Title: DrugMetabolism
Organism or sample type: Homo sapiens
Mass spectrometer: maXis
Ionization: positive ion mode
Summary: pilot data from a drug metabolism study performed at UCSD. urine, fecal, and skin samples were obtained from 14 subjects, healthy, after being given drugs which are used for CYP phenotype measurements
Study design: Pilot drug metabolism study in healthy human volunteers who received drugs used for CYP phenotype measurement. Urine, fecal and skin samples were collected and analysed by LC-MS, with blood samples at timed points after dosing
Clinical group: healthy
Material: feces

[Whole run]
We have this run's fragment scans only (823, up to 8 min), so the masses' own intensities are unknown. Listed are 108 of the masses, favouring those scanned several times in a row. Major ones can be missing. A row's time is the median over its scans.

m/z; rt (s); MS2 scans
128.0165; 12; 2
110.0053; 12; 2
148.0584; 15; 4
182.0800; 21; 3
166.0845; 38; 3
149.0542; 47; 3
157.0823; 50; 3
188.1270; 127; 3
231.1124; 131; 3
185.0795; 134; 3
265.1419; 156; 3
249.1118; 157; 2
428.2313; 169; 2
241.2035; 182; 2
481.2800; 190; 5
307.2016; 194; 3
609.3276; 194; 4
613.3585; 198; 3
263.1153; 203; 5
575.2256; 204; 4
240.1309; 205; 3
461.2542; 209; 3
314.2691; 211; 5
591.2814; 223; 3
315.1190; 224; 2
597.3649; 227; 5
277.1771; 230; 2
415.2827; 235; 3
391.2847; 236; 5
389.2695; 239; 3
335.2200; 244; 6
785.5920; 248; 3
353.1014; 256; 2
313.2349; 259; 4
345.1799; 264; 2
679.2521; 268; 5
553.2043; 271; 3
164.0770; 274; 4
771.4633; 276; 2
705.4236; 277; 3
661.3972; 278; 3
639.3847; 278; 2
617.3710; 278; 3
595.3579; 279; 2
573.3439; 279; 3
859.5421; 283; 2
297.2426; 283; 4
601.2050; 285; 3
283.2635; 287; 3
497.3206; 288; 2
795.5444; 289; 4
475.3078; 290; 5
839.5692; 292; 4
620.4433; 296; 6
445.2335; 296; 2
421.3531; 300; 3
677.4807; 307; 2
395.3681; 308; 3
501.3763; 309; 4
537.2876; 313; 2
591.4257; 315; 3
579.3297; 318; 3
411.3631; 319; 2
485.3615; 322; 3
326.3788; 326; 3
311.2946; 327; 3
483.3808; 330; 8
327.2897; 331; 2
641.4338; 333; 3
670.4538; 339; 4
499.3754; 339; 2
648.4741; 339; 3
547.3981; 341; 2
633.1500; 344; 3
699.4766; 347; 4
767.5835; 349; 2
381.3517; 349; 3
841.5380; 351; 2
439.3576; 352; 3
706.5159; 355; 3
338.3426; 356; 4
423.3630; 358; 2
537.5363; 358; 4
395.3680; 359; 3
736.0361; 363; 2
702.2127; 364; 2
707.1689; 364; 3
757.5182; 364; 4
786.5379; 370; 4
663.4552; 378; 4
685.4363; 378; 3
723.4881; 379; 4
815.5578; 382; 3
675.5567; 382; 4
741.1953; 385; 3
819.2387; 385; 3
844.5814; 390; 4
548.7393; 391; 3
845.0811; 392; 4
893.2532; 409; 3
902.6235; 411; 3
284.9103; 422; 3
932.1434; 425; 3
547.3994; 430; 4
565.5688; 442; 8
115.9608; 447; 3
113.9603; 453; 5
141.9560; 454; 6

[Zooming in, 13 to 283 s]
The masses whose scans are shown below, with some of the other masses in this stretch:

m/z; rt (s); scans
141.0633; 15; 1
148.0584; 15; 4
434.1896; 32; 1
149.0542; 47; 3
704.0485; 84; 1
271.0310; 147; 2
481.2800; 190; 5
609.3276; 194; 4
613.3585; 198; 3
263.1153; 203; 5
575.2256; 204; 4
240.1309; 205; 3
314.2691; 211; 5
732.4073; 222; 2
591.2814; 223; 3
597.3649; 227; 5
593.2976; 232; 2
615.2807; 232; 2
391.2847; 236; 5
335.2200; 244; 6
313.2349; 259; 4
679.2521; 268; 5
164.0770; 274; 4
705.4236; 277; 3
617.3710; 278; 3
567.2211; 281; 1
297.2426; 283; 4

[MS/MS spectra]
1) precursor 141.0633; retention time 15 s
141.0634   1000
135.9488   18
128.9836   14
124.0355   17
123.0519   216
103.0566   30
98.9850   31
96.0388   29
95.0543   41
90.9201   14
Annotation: Likely formula C4H10N2O2 ([M+Na]+, ion C4H10N2NaO2+).
Peak assignments: m/z 141.0634 precursor; m/z 124.0355 C4H7NNaO2+ loss of NH3; m/z 123.0519 C4H8N2NaO+ loss of H2O
Ranked candidates for C4H10N2O2 [M+Na]+: 2,4-Diaminobutyric acid, NCCC(N)C(=O)O 35%; other 65%

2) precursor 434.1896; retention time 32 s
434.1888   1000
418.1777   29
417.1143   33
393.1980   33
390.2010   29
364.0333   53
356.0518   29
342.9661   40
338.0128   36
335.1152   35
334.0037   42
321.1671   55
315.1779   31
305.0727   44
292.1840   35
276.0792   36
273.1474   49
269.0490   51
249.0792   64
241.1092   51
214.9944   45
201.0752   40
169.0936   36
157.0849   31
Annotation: [M+H]+ of C25H27N3O2S, probably Brexpiprazole, O=c1ccc2ccc(OCCCCN3CCN(c4cccc5sccc45)CC3)cc2[nH]1.

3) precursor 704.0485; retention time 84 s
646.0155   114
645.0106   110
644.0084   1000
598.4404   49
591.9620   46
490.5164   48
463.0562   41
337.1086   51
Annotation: Formula only (level 4): C18H20F3N3O23, [M+H]+.
Peak assignments: m/z 644.0084 C15H16F2N3O23+ loss of C3H5F

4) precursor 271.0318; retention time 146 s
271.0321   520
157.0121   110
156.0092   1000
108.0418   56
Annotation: C9H10N4O2S2, seen as [M+H]+. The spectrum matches sulfamethizole, Cc1nnc(NS(=O)(=O)c2ccc(N)cc2)s1 (MSI level 2).

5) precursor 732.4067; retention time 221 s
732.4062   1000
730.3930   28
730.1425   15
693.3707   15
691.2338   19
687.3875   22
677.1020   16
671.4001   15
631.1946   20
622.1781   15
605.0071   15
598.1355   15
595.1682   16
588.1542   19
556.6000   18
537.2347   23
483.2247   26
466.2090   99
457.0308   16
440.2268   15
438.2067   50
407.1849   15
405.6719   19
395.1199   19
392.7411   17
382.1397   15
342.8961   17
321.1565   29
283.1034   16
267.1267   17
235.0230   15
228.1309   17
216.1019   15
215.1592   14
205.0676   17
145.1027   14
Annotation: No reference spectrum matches. No formula scored well. Neutral losses: CH3NO to 687.3875.

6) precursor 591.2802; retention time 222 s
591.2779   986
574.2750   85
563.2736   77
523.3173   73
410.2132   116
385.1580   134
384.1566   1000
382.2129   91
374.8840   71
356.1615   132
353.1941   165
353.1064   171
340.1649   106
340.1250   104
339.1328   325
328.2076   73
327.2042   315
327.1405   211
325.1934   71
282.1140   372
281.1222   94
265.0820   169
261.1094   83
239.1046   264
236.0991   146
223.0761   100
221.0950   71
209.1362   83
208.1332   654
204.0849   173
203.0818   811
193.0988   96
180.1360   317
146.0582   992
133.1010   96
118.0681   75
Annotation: Ion formula probably C32H39N4O7+.
Peak assignments: m/z 591.2779 precursor; m/z 353.1064 C14H17N4O7+; m/z 281.1222 C12H17N4O4+; m/z 239.1046 C16H15O2+; m/z 223.0761 C15H11O2+; m/z 221.0950 C16H13O+; m/z 208.1332 C12H18NO2+; m/z 203.0818 C11H11N2O2+; m/z 193.0988 C15H13+; m/z 133.1010 C10H13+

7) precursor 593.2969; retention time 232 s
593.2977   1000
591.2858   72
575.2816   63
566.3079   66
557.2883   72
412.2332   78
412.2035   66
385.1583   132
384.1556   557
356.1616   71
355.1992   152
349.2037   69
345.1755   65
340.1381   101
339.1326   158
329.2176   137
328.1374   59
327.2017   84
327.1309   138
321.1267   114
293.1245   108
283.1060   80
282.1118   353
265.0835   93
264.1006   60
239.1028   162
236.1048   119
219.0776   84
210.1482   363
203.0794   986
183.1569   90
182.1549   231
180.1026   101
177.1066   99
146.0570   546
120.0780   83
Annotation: Ion formula probably C32H41N4O7+.
Peak assignments: m/z 593.2977 precursor; m/z 575.2816 C32H39N4O6+ loss of H2O; m/z 345.1755 C14H25N4O6+; m/z 340.1381 C16H22NO7+; m/z 339.1326 C19H19N2O4+; m/z 328.1374 C15H22NO7+; m/z 327.2017 C15H27N4O4+; m/z 321.1267 C24H17O+; m/z 283.1060 C16H15N2O3+; m/z 282.1118 C17H16NO3+; m/z 264.1006 C17H14NO2+; m/z 239.1028 C11H15N2O4+; m/z 236.1048 C16H14NO+; m/z 210.1482 C12H20NO2+; m/z 203.0794 C11H11N2O2+; m/z 182.1549 C11H20NO+; m/z 180.1026 C10H14NO2+

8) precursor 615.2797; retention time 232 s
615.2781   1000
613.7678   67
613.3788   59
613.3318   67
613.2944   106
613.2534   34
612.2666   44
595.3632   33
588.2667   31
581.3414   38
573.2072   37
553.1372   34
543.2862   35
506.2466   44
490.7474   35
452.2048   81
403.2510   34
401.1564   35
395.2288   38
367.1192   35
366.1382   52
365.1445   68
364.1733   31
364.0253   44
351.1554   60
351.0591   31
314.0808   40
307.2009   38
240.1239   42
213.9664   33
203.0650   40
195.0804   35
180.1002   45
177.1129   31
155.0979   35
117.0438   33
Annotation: Ion formula probably C32H40N4NaO7+. This ion alone may not settle the call.
Peak assignments: m/z 615.2781 precursor; m/z 588.2667 C31H39N3NaO7+ loss of HCN; m/z 314.0808 C20H12NO3+; m/z 240.1239 C12H18NO4+; m/z 195.0804 C14H11O+; m/z 117.0438 C7H5N2+

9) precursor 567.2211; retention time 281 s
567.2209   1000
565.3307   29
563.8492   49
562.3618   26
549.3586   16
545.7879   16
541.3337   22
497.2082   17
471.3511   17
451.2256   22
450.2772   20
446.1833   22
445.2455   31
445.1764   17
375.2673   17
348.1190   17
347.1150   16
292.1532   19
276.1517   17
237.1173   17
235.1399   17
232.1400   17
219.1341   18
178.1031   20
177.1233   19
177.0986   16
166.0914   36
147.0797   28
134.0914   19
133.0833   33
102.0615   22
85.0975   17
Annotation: Ion formula probably C29H36NaO10+. A better scan would help confirm this.

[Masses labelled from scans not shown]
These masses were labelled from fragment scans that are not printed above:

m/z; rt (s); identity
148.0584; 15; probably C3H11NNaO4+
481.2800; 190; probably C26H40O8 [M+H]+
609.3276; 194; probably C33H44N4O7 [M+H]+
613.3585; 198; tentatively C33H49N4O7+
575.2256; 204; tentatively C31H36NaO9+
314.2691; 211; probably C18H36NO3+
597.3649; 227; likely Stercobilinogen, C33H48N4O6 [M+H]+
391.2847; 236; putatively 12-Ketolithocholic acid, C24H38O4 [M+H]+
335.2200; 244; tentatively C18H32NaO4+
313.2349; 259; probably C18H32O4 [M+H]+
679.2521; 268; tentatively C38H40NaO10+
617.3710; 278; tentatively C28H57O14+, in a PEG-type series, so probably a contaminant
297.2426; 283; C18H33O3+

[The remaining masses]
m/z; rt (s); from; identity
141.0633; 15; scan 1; probably C4H10N2O2 [M+Na]+
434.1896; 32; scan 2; likely Brexpiprazole, C25H27N3O2S [M+H]+
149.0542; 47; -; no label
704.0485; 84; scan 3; probably C18H20F3N3O23 [M+H]+
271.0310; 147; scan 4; putatively sulfamethizole, C9H10N4O2S2 [M+H]+, often an added standard
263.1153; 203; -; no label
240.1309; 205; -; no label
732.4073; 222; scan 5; no label
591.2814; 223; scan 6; tentatively C32H39N4O7+
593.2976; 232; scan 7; tentatively C32H41N4O7+
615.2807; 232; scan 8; tentatively C32H40N4NaO7+
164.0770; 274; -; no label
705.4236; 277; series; probably an ethoxylated polymer, in a series 44.026 Da apart in neutral mass
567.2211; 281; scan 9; tentatively C29H36NaO10+